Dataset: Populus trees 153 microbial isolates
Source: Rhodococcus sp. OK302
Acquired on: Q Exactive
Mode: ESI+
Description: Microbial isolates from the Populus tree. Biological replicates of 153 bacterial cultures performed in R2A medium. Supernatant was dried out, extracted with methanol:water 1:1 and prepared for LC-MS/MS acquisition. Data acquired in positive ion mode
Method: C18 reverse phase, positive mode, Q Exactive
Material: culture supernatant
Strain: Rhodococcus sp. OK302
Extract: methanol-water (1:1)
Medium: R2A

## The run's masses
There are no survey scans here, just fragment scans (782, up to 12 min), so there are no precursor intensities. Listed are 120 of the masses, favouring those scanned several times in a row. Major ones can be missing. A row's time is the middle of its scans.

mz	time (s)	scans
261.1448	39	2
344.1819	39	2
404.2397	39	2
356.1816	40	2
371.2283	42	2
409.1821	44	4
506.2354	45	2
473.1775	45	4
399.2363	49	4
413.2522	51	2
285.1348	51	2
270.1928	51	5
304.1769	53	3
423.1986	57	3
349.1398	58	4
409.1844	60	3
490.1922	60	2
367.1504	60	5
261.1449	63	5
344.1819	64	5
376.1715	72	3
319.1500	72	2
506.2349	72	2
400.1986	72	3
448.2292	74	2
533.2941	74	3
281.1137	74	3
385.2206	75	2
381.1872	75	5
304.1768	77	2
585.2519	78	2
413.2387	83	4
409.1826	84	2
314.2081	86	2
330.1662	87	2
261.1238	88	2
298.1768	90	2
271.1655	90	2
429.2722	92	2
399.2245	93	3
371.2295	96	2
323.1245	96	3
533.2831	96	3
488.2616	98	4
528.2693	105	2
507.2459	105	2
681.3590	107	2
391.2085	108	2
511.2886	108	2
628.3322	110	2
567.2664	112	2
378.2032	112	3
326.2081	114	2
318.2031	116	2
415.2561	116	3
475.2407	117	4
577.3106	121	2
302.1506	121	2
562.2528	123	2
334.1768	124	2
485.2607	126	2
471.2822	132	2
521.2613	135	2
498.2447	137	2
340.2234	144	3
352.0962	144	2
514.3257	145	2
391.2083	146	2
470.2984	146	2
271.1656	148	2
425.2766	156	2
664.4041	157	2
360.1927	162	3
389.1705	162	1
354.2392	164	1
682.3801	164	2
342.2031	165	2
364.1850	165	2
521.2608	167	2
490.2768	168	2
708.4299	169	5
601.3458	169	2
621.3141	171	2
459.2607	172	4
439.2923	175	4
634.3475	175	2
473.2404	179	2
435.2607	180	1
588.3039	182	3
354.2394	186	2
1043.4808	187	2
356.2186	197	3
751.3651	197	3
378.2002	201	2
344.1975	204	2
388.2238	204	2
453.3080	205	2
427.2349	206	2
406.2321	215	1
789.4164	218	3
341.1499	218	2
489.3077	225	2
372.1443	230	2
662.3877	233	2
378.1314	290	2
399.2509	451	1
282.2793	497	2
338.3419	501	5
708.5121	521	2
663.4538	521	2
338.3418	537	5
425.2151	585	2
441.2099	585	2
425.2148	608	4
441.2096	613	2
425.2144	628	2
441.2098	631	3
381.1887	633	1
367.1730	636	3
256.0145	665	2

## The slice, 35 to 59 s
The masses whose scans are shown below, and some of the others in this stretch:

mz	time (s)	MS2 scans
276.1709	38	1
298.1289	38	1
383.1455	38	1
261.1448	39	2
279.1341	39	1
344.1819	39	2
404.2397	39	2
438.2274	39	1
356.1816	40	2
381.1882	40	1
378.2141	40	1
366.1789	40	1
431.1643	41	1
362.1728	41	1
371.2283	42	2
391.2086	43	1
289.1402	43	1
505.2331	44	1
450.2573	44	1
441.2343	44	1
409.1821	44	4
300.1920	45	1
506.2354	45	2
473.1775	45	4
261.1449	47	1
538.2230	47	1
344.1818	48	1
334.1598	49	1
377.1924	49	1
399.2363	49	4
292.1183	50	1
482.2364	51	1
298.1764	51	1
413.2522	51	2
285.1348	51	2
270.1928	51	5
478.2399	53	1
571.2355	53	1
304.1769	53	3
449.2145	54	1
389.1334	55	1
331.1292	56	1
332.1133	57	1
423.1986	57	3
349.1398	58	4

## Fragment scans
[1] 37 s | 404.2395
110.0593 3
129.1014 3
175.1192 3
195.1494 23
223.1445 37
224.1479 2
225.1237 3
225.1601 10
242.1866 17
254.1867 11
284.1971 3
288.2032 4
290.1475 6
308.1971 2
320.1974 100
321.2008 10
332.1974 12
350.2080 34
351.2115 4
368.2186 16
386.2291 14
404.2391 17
Likely formula C18H33N3O7 ([M+H]+, ion C18H34N3O7+). (p = 0.81).
Peak formulas, by exact mass:
- 404.2391: C18H34N3O7+ precursor
- 386.2291: C18H32N3O6+ (loss of H2O)
- 368.2186: C18H30N3O5+ (loss of 2 H2O)
- 350.2080: C18H28N3O4+ (loss of 3 H2O)
- 332.1974: C18H26N3O3+
- 320.1974: C17H26N3O3+
- 254.1867: C13H24N3O2+
- 242.1866: C12H24N3O2+
- 225.1601: C12H21N2O2+
- 223.1445: C12H19N2O2+
- 195.1494: C11H19N2O+

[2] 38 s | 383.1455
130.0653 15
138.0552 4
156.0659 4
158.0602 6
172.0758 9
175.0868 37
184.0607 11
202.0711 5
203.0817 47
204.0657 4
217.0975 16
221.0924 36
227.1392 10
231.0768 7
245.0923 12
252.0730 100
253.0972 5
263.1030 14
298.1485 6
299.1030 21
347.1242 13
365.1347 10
Tentative composition C17H23N2O8+. (p = 0.61).
Peak formulas, by exact mass:
- 365.1347: C17H21N2O7+ (loss of H2O)
- 347.1242: C17H19N2O6+ (loss of 2 H2O)
- 299.1030: C16H15N2O4+
- 263.1030: C13H15N2O4+
- 253.0972: C15H13N2O2+
- 245.0923: C13H13N2O3+
- 231.0768: C12H11N2O3+
- 227.1392: C11H19N2O3+
- 221.0924: C11H13N2O3+
- 217.0975: C12H13N2O2+
- 203.0817: C11H11N2O2+
- 202.0711: C8H12NO5+
- 184.0607: C8H10NO4+
- 175.0868: C10H11N2O+
- 172.0758: C11H10NO+
- 158.0602: C10H8NO+
- 130.0653: C9H8N+

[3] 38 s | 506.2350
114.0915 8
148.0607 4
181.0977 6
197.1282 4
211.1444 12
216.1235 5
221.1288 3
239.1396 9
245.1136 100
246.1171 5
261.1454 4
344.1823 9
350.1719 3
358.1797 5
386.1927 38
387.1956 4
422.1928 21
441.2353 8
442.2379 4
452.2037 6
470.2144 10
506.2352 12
Likely formula C21H35N3O11 ([M+H]+, ion C21H36N3O11+). (p = 0.83).
Peak formulas, by exact mass:
- 506.2352: C21H36N3O11+ precursor
- 470.2144: C21H32N3O9+ (loss of 2 H2O)
- 452.2037: C21H30N3O8+ (loss of 3 H2O)
- 422.1928: C20H28N3O7+
- 386.1927: C17H28N3O7+
- 344.1823: C15H26N3O6+
- 245.1136: C10H17N2O5+
- 239.1396: C12H19N2O3+
- 216.1235: C10H18NO4+
- 211.1444: C11H19N2O2+
- 197.1282: C10H17N2O2+
- 181.0977: C9H13N2O2+
- 114.0915: C6H12NO+

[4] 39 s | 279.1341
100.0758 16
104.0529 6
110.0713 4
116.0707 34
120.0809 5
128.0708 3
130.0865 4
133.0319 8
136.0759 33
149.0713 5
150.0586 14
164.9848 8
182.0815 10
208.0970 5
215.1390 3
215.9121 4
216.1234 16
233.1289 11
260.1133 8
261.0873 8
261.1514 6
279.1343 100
Tentative composition C14H19N2O4+. (p = 0.57).
Peak formulas, by exact mass:
- 279.1343: C14H19N2O4+ precursor
- 233.1289: C13H17N2O2+ (loss of CH2O2)
- 208.0970: C11H14NO3+ (loss of C3H5NO)
- 182.0815: C9H12NO3+ (loss of C5H7NO)
- 149.0713: C8H9N2O+
- 136.0759: C8H10NO+
- 130.0865: C6H12NO2+
- 128.0708: C6H10NO2+
- 116.0707: C5H10NO2+
- 100.0758: C5H10NO+
Candidates for C14H18N2O4 [M+H]+, with the chance of each:
- 28% tyrosyl-proline, NC(Cc1ccc(O)cc1)C(=O)N1CCCC1C(=O)O
- 72% something else

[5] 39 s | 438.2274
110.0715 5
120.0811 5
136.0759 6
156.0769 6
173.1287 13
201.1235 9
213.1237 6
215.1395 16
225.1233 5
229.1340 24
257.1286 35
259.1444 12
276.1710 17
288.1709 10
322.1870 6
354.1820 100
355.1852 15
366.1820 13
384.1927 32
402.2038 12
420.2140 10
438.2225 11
By mass alone: 173.1287 C8H17N2O2+, 156.0769 C6H10N3O2+, 136.0759 C8H10NO+, 110.0715 C5H8N3+. Tentative formulas, best first: C18H36N3O7S+, score 0.15. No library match.

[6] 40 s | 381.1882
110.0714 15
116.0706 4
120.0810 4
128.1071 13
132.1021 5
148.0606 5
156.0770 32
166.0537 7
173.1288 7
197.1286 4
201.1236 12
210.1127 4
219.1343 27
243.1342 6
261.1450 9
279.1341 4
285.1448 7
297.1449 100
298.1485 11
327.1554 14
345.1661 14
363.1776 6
Likely formula C15H28N2O9 ([M+H]+, ion C15H29N2O9+). (p = 0.84).
Peak formulas, by exact mass:
- 363.1776: C15H27N2O8+ (loss of H2O)
- 345.1661: C15H25N2O7+ (loss of 2 H2O)
- 327.1554: C15H23N2O6+ (loss of 3 H2O)
- 297.1449: C14H21N2O5+
- 285.1448: C13H21N2O5+
- 279.1341: C14H19N2O4+
- 261.1450: C11H21N2O5+
- 243.1342: C11H19N2O4+
- 219.1343: C9H19N2O4+
- 201.1236: C9H17N2O3+
- 197.1286: C10H17N2O2+
- 173.1288: C8H17N2O2+
- 148.0606: C5H10NO4+
- 132.1021: C6H14NO2+
- 128.1071: C7H14NO+

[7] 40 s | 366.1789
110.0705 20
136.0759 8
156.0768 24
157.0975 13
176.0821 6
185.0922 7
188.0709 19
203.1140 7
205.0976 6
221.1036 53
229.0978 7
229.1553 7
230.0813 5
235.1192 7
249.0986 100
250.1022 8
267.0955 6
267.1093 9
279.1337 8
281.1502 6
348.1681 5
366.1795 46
Likely formula C16H23N5O5 ([M+H]+, ion C16H24N5O5+). (p = 0.71).
Peak formulas, by exact mass:
- 366.1795: C16H24N5O5+ precursor
- 348.1681: C16H22N5O4+ (loss of H2O)
- 281.1502: C14H21N2O4+ (loss of C2H3N3O)
- 279.1337: C14H19N2O4+ (loss of C2H5N3O)
- 267.1093: C11H15N4O4+ (loss of C5H9NO)
- 249.0986: C11H13N4O3+
- 235.1192: C11H15N4O2+
- 230.0813: C13H12NO3+
- 229.1553: C11H21N2O3+
- 229.0978: C13H13N2O2+
- 221.1036: C10H13N4O2+
- 205.0976: C11H13N2O2+
- 203.1140: C7H15N4O3+
- 188.0709: C11H10NO2+
- 185.0922: C8H13N2O3+
- 176.0821: C9H10N3O+
- 157.0975: C7H13N2O2+
- 156.0768: C6H10N3O2+
- 136.0759: C8H10NO+
- 110.0705: C5H8N3+

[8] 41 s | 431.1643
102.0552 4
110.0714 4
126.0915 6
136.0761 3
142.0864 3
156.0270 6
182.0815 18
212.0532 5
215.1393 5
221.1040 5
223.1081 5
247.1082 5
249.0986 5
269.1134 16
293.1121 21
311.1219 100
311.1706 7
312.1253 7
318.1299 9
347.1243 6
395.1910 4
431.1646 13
Tentative composition C18H27N2O10+. This scan alone may not settle the call. (p = 0.68).
Peak formulas, by exact mass:
- 431.1646: C18H27N2O10+ precursor
- 347.1243: C17H19N2O6+
- 269.1134: C12H17N2O5+
- 247.1082: C13H15N2O3+
- 223.1081: C11H15N2O3+
- 215.1393: C10H19N2O3+
- 182.0815: C9H12NO3+
- 126.0915: C7H12NO+
- 102.0552: C4H8NO2+

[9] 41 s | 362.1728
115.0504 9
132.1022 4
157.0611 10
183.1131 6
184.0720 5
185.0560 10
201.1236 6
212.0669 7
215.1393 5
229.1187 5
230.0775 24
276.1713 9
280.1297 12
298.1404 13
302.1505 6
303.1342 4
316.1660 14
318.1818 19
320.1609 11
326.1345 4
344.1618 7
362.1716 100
Precursor loses H2O to 344.1618. By mass alone: 157.0611 C6H9N2O3+, 132.1022 C6H14NO2+, 115.0504 C4H7N2O2+. Formula: undetermined. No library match.

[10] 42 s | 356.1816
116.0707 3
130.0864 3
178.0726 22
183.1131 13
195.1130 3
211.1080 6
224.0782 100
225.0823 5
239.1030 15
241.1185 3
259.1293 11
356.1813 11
Likely formula C16H25N3O6 ([M+H]+, ion C16H26N3O6+).

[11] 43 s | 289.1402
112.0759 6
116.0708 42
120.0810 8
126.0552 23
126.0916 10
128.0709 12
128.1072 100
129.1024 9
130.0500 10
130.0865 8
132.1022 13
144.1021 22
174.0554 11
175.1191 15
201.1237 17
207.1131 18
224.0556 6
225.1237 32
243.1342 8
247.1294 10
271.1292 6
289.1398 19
Tentative composition C12H21N2O6+. (p = 0.57).
Peak formulas, by exact mass:
- 289.1398: C12H21N2O6+ precursor
- 271.1292: C12H19N2O5+ (loss of H2O)
- 247.1294: C10H19N2O5+ (loss of C2H2O)
- 243.1342: C11H19N2O4+ (loss of CH2O2)
- 225.1237: C11H17N2O3+ (loss of CH2O2 + H2O)
- 207.1131: C11H15N2O2+
- 201.1237: C9H17N2O3+ (loss of C3H4O3)
- 174.0554: C10H8NO2+
- 144.1021: C7H14NO2+
- 132.1022: C6H14NO2+
- 130.0865: C6H12NO2+
- 130.0500: C5H8NO3+
- 129.1024: C6H13N2O+
- 128.1072: C7H14NO+
- 128.0709: C6H10NO2+
- 126.0916: C7H12NO+
- 126.0552: C6H8NO2+
- 116.0708: C5H10NO2+
- 112.0759: C6H10NO+

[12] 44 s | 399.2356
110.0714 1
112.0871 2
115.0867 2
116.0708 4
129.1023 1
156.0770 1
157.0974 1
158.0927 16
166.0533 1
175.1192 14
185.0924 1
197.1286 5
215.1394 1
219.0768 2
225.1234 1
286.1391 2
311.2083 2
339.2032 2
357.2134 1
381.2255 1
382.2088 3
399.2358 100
Likely formula C17H30N6O5 ([M+H]+, ion C17H31N6O5+). This scan alone may not settle the call. (p = 0.92).
Peak formulas, by exact mass:
- 399.2358: C17H31N6O5+ precursor
- 382.2088: C17H28N5O5+ (loss of NH3)
- 381.2255: C17H29N6O4+ (loss of H2O)
- 357.2134: C16H29N4O5+ (loss of CH2N2)
- 339.2032: C16H27N4O4+ (loss of CH4N2O)
- 311.2083: C15H27N4O3+ (loss of C2H4N2O2)
- 286.1391: C12H20N3O5+
- 225.1234: C11H17N2O3+
- 219.0768: C11H11N2O3+
- 215.1394: C10H19N2O3+
- 197.1286: C10H17N2O2+
- 185.0924: C8H13N2O3+
- 175.1192: C6H15N4O2+
- 158.0927: C6H12N3O2+
- 157.0974: C7H13N2O2+
- 156.0770: C6H10N3O2+
- 129.1023: C6H13N2O+
- 116.0708: C5H10NO2+
- 115.0867: C5H11N2O+
- 112.0871: C5H10N3+
- 110.0714: C5H8N3+

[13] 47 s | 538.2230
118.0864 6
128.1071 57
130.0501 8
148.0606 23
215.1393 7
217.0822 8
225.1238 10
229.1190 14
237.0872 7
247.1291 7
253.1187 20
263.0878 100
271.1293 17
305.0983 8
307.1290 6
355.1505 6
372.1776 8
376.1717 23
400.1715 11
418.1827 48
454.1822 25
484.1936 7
Likely formula C21H35N3O13 ([M+H]+, ion C21H36N3O13+). (p = 0.85).
Peak formulas, by exact mass:
- 484.1936: C21H30N3O10+ (loss of 3 H2O)
- 454.1822: C20H28N3O9+
- 418.1827: C17H28N3O9+
- 400.1715: C17H26N3O8+
- 376.1717: C15H26N3O8+
- 372.1776: C16H26N3O7+
- 355.1505: C16H23N2O7+
- 305.0983: C11H17N2O8+
- 271.1293: C12H19N2O5+
- 263.0878: C9H15N2O7+
- 253.1187: C12H17N2O4+
- 247.1291: C10H19N2O5+
- 237.0872: C11H13N2O4+
- 229.1190: C10H17N2O4+
- 225.1238: C11H17N2O3+
- 217.0822: C8H13N2O5+
- 215.1393: C10H19N2O3+
- 148.0606: C5H10NO4+
- 130.0501: C5H8NO3+
- 128.1071: C7H14NO+
- 118.0864: C5H12NO2+

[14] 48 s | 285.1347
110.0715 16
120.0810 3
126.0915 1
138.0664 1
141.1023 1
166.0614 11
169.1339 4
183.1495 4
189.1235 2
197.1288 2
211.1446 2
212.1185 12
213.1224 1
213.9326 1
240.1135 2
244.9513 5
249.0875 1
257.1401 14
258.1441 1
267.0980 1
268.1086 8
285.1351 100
[M+H]+ of C15H16N4O2; a weak lead is CYCLO(-HIS-PHE), O=C1NC(Cc2cnc[nH]2)C(=O)NC1Cc1ccccc1 or something close to it. (p = 0.63).
Peak formulas, by exact mass:
- 285.1351: C15H17N4O2+ precursor
- 268.1086: C15H14N3O2+ (loss of NH3)
- 257.1401: C14H17N4O+ (loss of CO)
- 240.1135: C14H14N3O+ (loss of CH3NO)
- 212.1185: C13H14N3+ (loss of C2H3NO2)
- 166.0614: C7H8N3O2+
- 141.1023: C7H13N2O+
- 138.0664: C6H8N3O+
- 126.0915: C7H12NO+
- 110.0715: C5H8N3+

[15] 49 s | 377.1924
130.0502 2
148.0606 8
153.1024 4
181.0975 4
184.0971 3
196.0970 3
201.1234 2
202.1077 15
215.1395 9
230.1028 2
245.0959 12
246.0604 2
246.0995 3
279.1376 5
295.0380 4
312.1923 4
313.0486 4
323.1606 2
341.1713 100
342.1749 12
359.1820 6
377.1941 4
Likely formula C16H28N2O8 ([M+H]+, ion C16H29N2O8+). This scan alone may not settle the call. (p = 0.87).
Peak formulas, by exact mass:
- 377.1941: C16H29N2O8+ precursor
- 359.1820: C16H27N2O7+ (loss of H2O)
- 341.1713: C16H25N2O6+ (loss of 2 H2O)
- 215.1395: C10H19N2O3+
- 202.1077: C9H16NO4+
- 181.0975: C9H13N2O2+
- 148.0606: C5H10NO4+

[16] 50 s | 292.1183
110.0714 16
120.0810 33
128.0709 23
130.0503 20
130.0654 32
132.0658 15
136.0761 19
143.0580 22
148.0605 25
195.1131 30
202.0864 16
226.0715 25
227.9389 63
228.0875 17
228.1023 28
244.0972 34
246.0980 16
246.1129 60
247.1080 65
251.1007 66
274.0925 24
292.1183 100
Tentative composition C15H18NO5+. (p = 0.72).
Peak formulas, by exact mass:
- 292.1183: C15H18NO5+ precursor
- 246.1129: C14H16NO3+ (loss of CH2O2)
- 244.0972: C14H14NO3+ (loss of CH4O2)
- 228.1023: C14H14NO2+ (loss of CH2O2 + H2O)
- 228.0875: C10H14NO5+ (loss of C5H4)
- 226.0715: C10H12NO5+ (loss of C5H6)
- 202.0864: C12H12NO2+ (loss of C3H6O3)
- 148.0605: C5H10NO4+
- 136.0761: C8H10NO+
- 132.0658: C5H10NO3+
- 130.0654: C9H8N+
- 130.0503: C5H8NO3+
- 128.0709: C6H10NO2+

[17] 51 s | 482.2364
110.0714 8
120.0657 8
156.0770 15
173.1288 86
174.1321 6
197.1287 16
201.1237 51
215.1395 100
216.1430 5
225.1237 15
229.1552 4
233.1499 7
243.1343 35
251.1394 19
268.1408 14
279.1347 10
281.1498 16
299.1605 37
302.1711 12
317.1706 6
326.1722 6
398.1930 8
Tentative composition C19H36N3O11+. (p = 0.68).
Peak formulas, by exact mass:
- 398.1930: C18H28N3O7+
- 317.1706: C14H25N2O6+
- 302.1711: C13H24N3O5+
- 299.1605: C14H23N2O5+
- 251.1394: C13H19N2O3+
- 243.1343: C11H19N2O4+
- 233.1499: C10H21N2O4+
- 229.1552: C11H21N2O3+
- 225.1237: C11H17N2O3+
- 215.1395: C10H19N2O3+
- 201.1237: C9H17N2O3+
- 197.1287: C10H17N2O2+
- 173.1288: C8H17N2O2+
- 156.0770: C6H10N3O2+
- 110.0714: C5H8N3+

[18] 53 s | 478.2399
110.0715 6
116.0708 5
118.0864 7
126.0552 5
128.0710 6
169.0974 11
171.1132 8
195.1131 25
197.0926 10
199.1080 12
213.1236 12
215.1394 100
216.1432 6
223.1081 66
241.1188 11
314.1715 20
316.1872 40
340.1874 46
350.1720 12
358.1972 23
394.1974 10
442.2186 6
Precursor loses C6H10O5 to 316.1872. Tentative formulas, best first: C20H36N3O10+, score 0.56. The first would be C20H35N3O10 as [M+H]+. Assuming C20H36N3O10+: peaks explained: 442.2186 C20H32N3O8+, 394.1974 C19H28N3O6+, 358.1972 C16H28N3O6+, 350.1720 C17H24N3O5+, 340.1874 C16H26N3O5+, 316.1872 C14H26N3O5+, 314.1715 C14H24N3O5+, 241.1188 C11H17N2O4+, 223.1081 C11H15N2O3+, 215.1394 C10H19N2O3+, 213.1236 C10H17N2O3+, 199.1080 C9H15N2O3+, 197.0926 C9H13N2O3+, 195.1131 C10H15N2O2+, 171.1132 C8H15N2O2+, 169.0974 C8H13N2O2+, 128.0710 C6H10NO2+, 126.0552 C6H8NO2+, 118.0864 C5H12NO2+, 116.0708 C5H10NO2+, 110.0715 C5H8N3+. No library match.

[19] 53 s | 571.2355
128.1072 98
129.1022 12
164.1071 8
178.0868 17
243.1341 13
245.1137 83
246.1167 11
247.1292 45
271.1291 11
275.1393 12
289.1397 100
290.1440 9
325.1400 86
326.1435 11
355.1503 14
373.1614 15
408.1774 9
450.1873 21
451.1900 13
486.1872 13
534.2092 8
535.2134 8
Likely formula C22H38N2O15 ([M+H]+, ion C22H39N2O15+). This scan alone may not settle the call. (p = 0.79).
Peak formulas, by exact mass:
- 535.2134: C22H35N2O13+ (loss of 2 H2O)
- 373.1614: C16H25N2O8+
- 289.1397: C12H21N2O6+
- 275.1393: C15H19N2O3+
- 271.1291: C12H19N2O5+
- 247.1292: C10H19N2O5+
- 245.1137: C10H17N2O5+
- 243.1341: C11H19N2O4+
- 178.0868: C10H12NO2+
- 164.1071: C10H14NO+
- 129.1022: C6H13N2O+
- 128.1072: C7H14NO+

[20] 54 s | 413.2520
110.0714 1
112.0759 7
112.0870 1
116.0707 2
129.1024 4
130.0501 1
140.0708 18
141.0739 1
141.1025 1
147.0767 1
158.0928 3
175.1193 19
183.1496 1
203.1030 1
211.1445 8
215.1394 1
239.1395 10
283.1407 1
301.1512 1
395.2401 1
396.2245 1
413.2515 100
Tentative composition C18H33N6O5+. (p = 0.56).
Peak formulas, by exact mass:
- 413.2515: C18H33N6O5+ precursor
- 396.2245: C18H30N5O5+ (loss of NH3)
- 395.2401: C18H31N6O4+ (loss of H2O)
- 283.1407: C12H19N4O4+
- 239.1395: C12H19N2O3+
- 211.1445: C11H19N2O2+
- 203.1030: C8H15N2O4+
- 183.1496: C10H19N2O+
- 175.1193: C6H15N4O2+
- 158.0928: C6H12N3O2+
- 141.1025: C7H13N2O+
- 140.0708: C7H10NO2+
- 130.0501: C5H8NO3+
- 129.1024: C6H13N2O+
- 116.0707: C5H10NO2+
- 112.0870: C5H10N3+
- 112.0759: C6H10NO+
- 110.0714: C5H8N3+

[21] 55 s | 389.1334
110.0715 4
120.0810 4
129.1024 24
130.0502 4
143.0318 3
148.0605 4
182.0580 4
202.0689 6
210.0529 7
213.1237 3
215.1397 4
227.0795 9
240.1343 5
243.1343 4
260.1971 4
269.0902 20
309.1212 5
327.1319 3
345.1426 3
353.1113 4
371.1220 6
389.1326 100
Likely formula C17H22N2O7 ([M+Na]+, ion C17H22N2NaO7+). (p = 0.88).
Peak formulas, by exact mass:
- 389.1326: C17H22N2NaO7+ precursor
- 371.1220: C17H20N2NaO6+ (loss of H2O)
- 345.1426: C16H22N2NaO5+ (loss of CO2)
- 327.1319: C16H20N2NaO4+ (loss of CH2O3)
- 309.1212: C16H18N2NaO3+ (loss of CH4O4)
- 269.0902: C13H14N2NaO3+
- 243.1343: C11H19N2O4+
- 227.0795: C11H12N2NaO2+
- 215.1397: C10H19N2O3+
- 213.1237: C10H17N2O3+
- 210.0529: C11H9NNaO2+
- 202.0689: C6H13NNaO5+
- 182.0580: C10H9NNaO+
- 148.0605: C5H10NO4+
- 143.0318: C4H8NaO4+
- 130.0502: C5H8NO3+
- 129.1024: C6H13N2O+
Candidates for C17H22N2O7 [M+Na]+, with the chance of each:
- 7% O=CC(NC(Cc1c[nH]c2ccccc12)C(=O)O)C(O)C(O)C(O)CO (in silico)
- 6% O=C(O)C(CC1=C2C=CC=CC2N=C1)NCC1(O)OCC(O)C(O)C1O
- 87% something else

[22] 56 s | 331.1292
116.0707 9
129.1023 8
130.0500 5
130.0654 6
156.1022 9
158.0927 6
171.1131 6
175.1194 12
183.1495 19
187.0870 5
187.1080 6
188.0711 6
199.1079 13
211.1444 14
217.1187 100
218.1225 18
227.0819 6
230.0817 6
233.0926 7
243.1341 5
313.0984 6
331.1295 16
By mass alone: 158.0927 C6H12N3O2+, 156.1022 C8H14NO2+, 130.0654 C9H8N+, 129.1023 C6H13N2O+, 116.0707 C5H10NO2+. Tentative formulas, best first: C17H19N2O5+, score 0.32. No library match.

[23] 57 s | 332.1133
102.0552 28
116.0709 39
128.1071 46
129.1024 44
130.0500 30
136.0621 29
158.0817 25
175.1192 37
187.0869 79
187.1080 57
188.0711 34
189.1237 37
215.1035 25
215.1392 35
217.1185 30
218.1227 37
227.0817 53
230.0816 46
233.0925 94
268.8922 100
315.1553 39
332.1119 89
By mass alone: 158.0817 C7H12NO3+, 136.0621 C5H6N5+, 130.0500 C5H8NO3+, 129.1024 C6H13N2O+, 128.1071 C7H14NO+, 116.0709 C5H10NO2+, 102.0552 C4H8NO2+. Formula: undetermined. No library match.

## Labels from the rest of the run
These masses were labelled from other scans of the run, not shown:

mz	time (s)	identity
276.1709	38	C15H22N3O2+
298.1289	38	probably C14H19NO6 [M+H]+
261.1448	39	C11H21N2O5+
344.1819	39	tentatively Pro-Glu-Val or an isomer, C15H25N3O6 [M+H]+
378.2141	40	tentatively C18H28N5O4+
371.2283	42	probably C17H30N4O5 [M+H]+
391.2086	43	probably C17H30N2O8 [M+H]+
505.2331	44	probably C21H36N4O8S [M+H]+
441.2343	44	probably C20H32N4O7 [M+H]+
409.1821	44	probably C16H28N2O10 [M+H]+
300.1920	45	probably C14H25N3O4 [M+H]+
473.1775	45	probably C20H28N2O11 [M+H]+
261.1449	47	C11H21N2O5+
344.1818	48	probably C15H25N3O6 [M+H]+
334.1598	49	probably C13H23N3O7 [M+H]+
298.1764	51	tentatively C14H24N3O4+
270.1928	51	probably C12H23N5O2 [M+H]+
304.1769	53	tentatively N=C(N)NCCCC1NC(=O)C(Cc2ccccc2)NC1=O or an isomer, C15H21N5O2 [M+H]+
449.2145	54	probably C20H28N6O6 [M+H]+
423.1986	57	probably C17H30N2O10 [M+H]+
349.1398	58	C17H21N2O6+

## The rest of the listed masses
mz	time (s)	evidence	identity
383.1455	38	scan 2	tentatively C17H23N2O8+
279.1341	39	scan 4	tentatively C14H19N2O4+
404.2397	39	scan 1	probably C18H33N3O7 [M+H]+
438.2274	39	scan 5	unlabelled
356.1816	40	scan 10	probably C16H25N3O6 [M+H]+
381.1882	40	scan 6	probably C15H28N2O9 [M+H]+
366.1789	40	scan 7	probably C16H23N5O5 [M+H]+
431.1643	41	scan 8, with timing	tentatively C18H27N2O10+, though it may just be [M+Na]+ of the molecule that gives 409.1821 (C16H28N2O10)
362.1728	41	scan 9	unlabelled
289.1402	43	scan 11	tentatively C12H21N2O6+
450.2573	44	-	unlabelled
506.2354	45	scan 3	probably C21H35N3O11 [M+H]+
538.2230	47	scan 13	probably C21H35N3O13 [M+H]+
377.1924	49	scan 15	probably C16H28N2O8 [M+H]+
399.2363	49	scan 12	probably C17H30N6O5 [M+H]+
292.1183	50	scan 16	tentatively C15H18NO5+
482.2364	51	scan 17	tentatively C19H36N3O11+
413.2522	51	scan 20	tentatively C18H33N6O5+
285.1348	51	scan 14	tentatively CYCLO(-HIS-PHE) or an isomer, C15H16N4O2 [M+H]+
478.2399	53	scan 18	unlabelled
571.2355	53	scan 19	probably C22H38N2O15 [M+H]+
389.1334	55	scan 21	probably C17H22N2O7 [M+Na]+
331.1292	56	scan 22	unlabelled
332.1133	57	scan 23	unlabelled